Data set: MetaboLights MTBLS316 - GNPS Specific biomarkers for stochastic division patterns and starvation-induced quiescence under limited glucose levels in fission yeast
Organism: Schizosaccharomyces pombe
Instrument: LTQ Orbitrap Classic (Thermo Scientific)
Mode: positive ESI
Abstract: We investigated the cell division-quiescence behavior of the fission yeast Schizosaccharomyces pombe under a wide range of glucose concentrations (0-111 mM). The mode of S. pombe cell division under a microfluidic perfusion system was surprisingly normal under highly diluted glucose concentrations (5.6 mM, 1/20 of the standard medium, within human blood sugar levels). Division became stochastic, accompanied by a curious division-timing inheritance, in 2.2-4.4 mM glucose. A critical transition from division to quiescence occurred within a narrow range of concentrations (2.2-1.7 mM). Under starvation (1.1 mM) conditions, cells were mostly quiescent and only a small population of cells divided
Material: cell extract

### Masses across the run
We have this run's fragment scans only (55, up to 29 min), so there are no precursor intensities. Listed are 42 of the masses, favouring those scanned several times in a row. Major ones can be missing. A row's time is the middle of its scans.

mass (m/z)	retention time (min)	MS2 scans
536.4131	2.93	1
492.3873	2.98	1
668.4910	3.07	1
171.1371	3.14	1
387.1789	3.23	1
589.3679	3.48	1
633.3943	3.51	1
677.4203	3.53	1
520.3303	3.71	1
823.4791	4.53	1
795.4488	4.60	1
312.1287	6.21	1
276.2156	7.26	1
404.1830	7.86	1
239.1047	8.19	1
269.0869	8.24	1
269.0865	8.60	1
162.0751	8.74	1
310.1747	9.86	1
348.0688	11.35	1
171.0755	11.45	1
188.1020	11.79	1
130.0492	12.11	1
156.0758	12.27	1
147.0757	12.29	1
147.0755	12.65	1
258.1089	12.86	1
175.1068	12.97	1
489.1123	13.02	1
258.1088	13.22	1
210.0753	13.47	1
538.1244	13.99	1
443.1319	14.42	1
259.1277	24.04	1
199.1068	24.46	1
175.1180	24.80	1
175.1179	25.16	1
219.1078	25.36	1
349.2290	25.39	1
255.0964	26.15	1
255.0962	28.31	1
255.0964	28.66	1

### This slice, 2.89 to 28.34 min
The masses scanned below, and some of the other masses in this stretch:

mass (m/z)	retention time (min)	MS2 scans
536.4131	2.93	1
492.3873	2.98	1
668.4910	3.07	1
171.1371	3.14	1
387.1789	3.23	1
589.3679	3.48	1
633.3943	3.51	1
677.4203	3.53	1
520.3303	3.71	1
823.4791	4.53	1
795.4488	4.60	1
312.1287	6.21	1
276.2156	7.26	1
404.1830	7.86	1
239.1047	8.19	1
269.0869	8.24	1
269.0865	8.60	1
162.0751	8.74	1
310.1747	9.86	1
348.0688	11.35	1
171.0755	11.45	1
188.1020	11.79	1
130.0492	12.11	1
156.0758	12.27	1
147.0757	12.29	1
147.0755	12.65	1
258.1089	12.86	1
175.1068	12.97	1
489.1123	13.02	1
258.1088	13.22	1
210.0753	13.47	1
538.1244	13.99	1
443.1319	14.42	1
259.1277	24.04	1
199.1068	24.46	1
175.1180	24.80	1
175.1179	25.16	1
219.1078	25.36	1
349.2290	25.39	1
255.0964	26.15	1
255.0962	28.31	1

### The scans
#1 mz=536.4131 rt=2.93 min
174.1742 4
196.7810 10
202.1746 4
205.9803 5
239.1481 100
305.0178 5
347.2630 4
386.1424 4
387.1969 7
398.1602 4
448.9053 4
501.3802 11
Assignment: Formula candidates: C28H58NO8+ 0.14.

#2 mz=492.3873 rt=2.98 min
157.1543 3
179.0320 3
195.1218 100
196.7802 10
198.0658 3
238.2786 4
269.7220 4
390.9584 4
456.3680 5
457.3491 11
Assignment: Formula candidates: C26H54NO7+ 0.44. Mass differences fit H2O + NH3 to 457.3491.

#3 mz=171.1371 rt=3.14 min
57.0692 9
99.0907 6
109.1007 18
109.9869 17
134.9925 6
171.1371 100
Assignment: Composition C10H19O2+; not identified further.

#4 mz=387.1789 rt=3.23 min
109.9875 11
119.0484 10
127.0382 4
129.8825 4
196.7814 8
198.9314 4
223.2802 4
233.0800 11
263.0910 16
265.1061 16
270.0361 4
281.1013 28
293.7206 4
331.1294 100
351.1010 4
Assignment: Best ion formula, uncertain: C22H27O6+. This spectrum alone may not be enough to confirm it. Some main peaks are unassigned, so the spectrum may be mixed.

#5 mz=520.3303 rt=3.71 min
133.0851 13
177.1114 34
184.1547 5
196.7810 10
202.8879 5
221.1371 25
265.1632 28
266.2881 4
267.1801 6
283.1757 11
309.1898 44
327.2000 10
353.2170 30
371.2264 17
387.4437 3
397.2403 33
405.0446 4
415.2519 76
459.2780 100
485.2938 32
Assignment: [M+NH4]+ of C22H46O12; best candidate, uncertain: undecaethylene glycol, OCCOCCOCCOCCOCCOCCOCCOCCOCCOCCOCCO. (p = 0.65).
Peak formulas, by exact mass: m/z 485.2938 C22H45O11+ (H2O + NH3 lost); m/z 459.2780 C20H43O11+ (C2H7NO lost); m/z 415.2519 C18H39O10+; m/z 371.2264 C16H35O9+; m/z 327.2000 C14H31O8+; m/z 283.1757 C12H27O7+; m/z 267.1801 C12H27O6+; m/z 265.1632 C12H25O6+; m/z 221.1371 C10H21O5+; m/z 177.1114 C8H17O4+; m/z 133.0851 C6H13O3+
Possible structures for C22H46O12 [M+NH4]+ (probability): undecaethylene glycol, OCCOCCOCCOCCOCCOCCOCCOCCOCCOCCOCCO, p=65%; not listed, p=35%

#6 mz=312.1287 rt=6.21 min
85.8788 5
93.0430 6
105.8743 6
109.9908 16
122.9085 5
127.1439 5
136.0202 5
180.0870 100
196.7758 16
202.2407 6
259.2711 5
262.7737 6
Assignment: C12H18N5O5+; most likely C12H17N5O5 as [M+H]+. No structure assigned. This scan alone may not settle the call. (p = 0.80).
Peak formulas, by exact mass: m/z 180.0870 C7H10N5O+
Possible structures for C12H17N5O5 [M+H]+ (probability): N2,N2-Dimethylguanosine, CN(C)c1nc2c(ncn2C2OC(CO)C(O)C2O)c(=O)[nH]1, p=38%; not listed, p=62%

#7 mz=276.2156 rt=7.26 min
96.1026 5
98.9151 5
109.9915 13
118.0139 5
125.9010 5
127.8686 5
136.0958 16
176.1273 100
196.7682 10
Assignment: Formula candidates: C14H30NO4+ 0.58. Under C14H30NO4+: assigned ions: 176.1273 C8H18NO3+, 136.0958 C5H14NO3+.

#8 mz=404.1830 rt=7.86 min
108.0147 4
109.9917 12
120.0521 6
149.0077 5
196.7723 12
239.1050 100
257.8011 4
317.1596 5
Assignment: Formula candidates: C18H31NO7P+ 0.21.

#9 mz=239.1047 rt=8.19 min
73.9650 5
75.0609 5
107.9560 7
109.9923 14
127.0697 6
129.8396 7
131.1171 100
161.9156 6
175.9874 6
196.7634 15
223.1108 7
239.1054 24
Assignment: [M+H]+ of C8H18N2O4S; best candidate, uncertain: 4-(2-Hydroxyethyl)-1-piperazineethanesulfonic acid, O=S(=O)(O)CCN1CCN(CCO)CC1. This scan alone may not settle the call. (p = 0.59).
Peak formulas, by exact mass: m/z 239.1054 precursor; m/z 131.1171 C6H15N2O+; m/z 109.9923 C4H2N2S+•
Possible structures for C8H18N2O4S [M+H]+ (probability): 4-(2-Hydroxyethyl)-1-piperazineethanesulfonic acid, O=S(=O)(O)CCN1CCN(CCO)CC1, p=59%; not listed, p=41%

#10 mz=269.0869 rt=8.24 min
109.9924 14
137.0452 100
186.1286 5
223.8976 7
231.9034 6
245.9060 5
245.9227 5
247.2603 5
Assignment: C10H13N4O5+; most likely C10H12N4O5 as [M+H]+. No structure assigned. (p = 0.70).
Peak formulas, by exact mass: m/z 137.0452 C5H5N4O+
Possible structures for C10H12N4O5 [M+H]+ (probability): Inosine, O=c1nc[nH]c2c1ncn2C1OC(CO)C(O)C1O, p=30%; Allopurinol riboside, OCC1OC(n2ncc3c(O)ncnc32)C(O)C1O, p=8%; not listed, p=62%

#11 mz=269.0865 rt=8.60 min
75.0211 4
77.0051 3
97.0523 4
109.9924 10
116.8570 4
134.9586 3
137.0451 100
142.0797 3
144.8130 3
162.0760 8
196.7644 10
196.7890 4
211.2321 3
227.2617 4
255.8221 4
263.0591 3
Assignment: C10H13N4O5+; most likely C10H12N4O5 as [M+H]+. No structure assigned. This scan alone may not settle the call. (p = 0.74).
Peak formulas, by exact mass: m/z 137.0451 C5H5N4O+
Possible structures for C10H12N4O5 [M+H]+ (probability): Inosine, O=c1nc[nH]c2c1ncn2C1OC(CO)C(O)C1O, p=25%; Allopurinol riboside, OCC1OC(n2ncc3c(O)ncnc32)C(O)C1O, p=4%; not listed, p=71%

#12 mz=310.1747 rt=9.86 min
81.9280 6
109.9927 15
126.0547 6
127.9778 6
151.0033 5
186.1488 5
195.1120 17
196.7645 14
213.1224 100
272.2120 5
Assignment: [M+H]+ of C15H23N3O4; a weak lead is Pro-Pro-Pro, O=C(O)C1CCCN1C(=O)C1CCCN1C(=O)C1CCCN1 or something close to it. (p = 0.60).
Peak formulas, by exact mass: m/z 213.1224 C10H17N2O3+ (C5H7NO lost); m/z 195.1120 C10H15N2O2+; m/z 186.1488 C10H20NO2+; m/z 126.0547 C6H8NO2+

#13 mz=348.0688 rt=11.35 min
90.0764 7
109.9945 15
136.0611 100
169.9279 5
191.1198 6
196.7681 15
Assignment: C10H15N5O7P+; most likely C10H14N5O7P as [M+H]+. No structure assigned. (p = 0.70).
Peak formulas, by exact mass: m/z 136.0611 C5H6N5+
Possible structures for C10H14N5O7P [M+H]+ (probability): 2'-Adenylic acid, Nc1ncnc2c1ncn2C1OC(CO)C(O)C1OP(=O)(O)O, p=28%; 3'-AMP, Nc1ncnc2c1ncn2C1OC(CO)C(OP(=O)(O)O)C1O, p=4%; not listed, p=68%

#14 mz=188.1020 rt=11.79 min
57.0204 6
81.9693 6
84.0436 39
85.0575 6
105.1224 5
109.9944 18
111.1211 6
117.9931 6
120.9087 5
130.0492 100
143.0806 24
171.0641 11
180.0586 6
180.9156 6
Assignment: C7H14N3O3+; most likely C7H13N3O3 as [M+H]+. No structure assigned. (p = 0.89).
Peak formulas, by exact mass: m/z 143.0806 C6H11N2O2+ (CH3NO lost); m/z 130.0492 C5H8NO3+ (C2H6N2 lost); m/z 84.0436 C4H6NO+
Possible structures for C7H13N3O3 [M+H]+ (probability): CC(=N)NC(=O)CCC(N)C(=O)O (in silico), p=11%; C=C(N)NC(CCC(N)=O)C(=O)O (in silico), p=6%; not listed, p=83%

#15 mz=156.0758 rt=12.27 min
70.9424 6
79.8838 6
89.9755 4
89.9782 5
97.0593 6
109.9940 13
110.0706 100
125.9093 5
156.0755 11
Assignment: [M+H]+ of C6H9N3O2; best candidate, uncertain: histidine, NC(Cc1c[nH]cn1)C(=O)O. (p = 0.56).
Peak formulas, by exact mass: m/z 156.0755 precursor; m/z 110.0706 C5H8N3+ (CH2O2 lost)
Possible structures for C6H9N3O2 [M+H]+ (probability): histidine, NC(Cc1c[nH]cn1)C(=O)O, p=56%; Cc1ncc(N)n1CC(=O)O (in silico), p=5%; 3-(1-Pyrazolyl)-alanine, NC(Cn1cccn1)C(=O)O, p=4%; not listed, p=35%

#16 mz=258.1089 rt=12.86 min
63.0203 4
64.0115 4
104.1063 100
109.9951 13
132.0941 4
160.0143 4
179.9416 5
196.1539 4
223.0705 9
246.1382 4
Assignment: Best ion formula, uncertain: C8H21NO6P+. (p = 0.86).
Peak formulas, by exact mass: m/z 160.0143 C5H7NO3P+; m/z 104.1063 C5H14NO+

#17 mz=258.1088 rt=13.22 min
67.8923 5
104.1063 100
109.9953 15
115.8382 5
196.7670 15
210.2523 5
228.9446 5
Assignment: Best ion formula, uncertain: C8H21NO6P+. (p = 0.78).
Peak formulas, by exact mass: m/z 104.1063 C5H14NO+

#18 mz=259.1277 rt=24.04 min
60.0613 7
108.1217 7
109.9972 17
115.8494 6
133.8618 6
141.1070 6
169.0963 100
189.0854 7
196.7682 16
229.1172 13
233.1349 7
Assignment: Best ion formula, uncertain: C11H19N2O5+. (p = 0.72).
Peak formulas, by exact mass: m/z 229.1172 C10H17N2O4+ (CH2O lost); m/z 189.0854 C7H13N2O4+ (C4H6O lost); m/z 169.0963 C8H13N2O2+ (C3H6O3 lost)
Possible structures for C11H18N2O5 [M+H]+ (probability): CC1OC(=O)C(C)OC(=O)C(CCCN)NC1=O (in silico), p=11%; not listed, p=89%

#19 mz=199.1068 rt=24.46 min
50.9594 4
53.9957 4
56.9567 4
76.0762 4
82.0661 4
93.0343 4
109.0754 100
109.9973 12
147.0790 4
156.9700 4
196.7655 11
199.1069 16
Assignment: C9H15N2O3+; most likely C9H14N2O3 as [M+H]+. No structure assigned. (p = 0.87).
Peak formulas, by exact mass: m/z 199.1069 precursor; m/z 109.0754 C6H9N2+ (C3H6O3 lost)
Possible structures for C9H14N2O3 [M+H]+ (probability): 1-(1-methylimidazol-2-yl)ethyl 2-hydroxypropanoate, CC(O)C(=O)OC(C)c1nccn1C, p=11%; not listed, p=89%

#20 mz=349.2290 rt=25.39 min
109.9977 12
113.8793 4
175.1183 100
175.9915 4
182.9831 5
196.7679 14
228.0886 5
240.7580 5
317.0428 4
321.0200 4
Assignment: C12H29N8O4+; most likely C6H14N4O2 as [2M+H]+. No structure assigned. Another ion of the same compound would help confirm this. (p = 0.75).
Peak formulas, by exact mass: m/z 175.1183 C6H15N4O2+; m/z 109.9977 C3N3O2+

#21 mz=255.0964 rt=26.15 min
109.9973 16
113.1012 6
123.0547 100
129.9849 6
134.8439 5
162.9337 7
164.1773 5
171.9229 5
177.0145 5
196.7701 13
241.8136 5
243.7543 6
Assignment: Composition C11H15N2O5+; not identified further. This scan alone may not settle the call. (p = 0.97).
Peak formulas, by exact mass: m/z 123.0547 C6H7N2O+

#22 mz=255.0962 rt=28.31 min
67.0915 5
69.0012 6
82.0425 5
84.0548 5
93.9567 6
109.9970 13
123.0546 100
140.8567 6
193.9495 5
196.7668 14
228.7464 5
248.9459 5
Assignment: Best ion formula, uncertain: C11H15N2O5+. This scan alone may not settle the call. (p = 0.84).
Peak formulas, by exact mass: m/z 123.0546 C6H7N2O+

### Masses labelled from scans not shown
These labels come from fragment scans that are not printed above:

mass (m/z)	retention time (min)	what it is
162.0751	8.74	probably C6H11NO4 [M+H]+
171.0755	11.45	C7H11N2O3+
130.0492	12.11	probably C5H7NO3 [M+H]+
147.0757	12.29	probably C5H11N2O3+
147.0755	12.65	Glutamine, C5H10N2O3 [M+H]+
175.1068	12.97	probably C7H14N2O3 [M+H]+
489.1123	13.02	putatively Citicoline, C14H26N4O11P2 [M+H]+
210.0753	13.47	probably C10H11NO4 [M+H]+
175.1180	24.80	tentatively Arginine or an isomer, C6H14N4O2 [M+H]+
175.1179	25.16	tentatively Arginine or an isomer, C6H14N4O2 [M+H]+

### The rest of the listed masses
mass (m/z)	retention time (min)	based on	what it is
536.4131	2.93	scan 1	no label
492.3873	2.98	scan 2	no label
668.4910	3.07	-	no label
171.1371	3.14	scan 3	probably C10H19O2+
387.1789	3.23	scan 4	tentatively C22H27O6+ (the spectrum may be mixed)
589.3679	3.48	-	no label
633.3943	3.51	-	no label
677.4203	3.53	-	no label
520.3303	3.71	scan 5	tentatively undecaethylene glycol, C22H46O12 [M+NH4]+, usually a lab contaminant
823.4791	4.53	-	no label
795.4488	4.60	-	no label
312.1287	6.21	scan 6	probably C12H17N5O5 [M+H]+
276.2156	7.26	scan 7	no label
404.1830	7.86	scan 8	no label
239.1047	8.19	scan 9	tentatively 4-(2-Hydroxyethyl)-1-piperazineethanesulfonic acid, C8H18N2O4S [M+H]+, usually a lab contaminant
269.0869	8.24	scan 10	probably C10H12N4O5 [M+H]+
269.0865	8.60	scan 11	probably C10H12N4O5 [M+H]+
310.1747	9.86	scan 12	tentatively Pro-Pro-Pro or an isomer, C15H23N3O4 [M+H]+
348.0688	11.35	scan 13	probably C10H14N5O7P [M+H]+
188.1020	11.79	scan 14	probably C7H13N3O3 [M+H]+
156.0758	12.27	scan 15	tentatively histidine, C6H9N3O2 [M+H]+
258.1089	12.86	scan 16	tentatively C8H21NO6P+
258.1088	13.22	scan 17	tentatively C8H21NO6P+
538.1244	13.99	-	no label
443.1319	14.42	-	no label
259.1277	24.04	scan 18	tentatively C11H19N2O5+
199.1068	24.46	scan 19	probably C9H14N2O3 [M+H]+
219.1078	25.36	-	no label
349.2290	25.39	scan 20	probably C6H14N4O2 [2M+H]+
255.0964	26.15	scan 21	probably C11H15N2O5+
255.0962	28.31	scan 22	tentatively C11H15N2O5+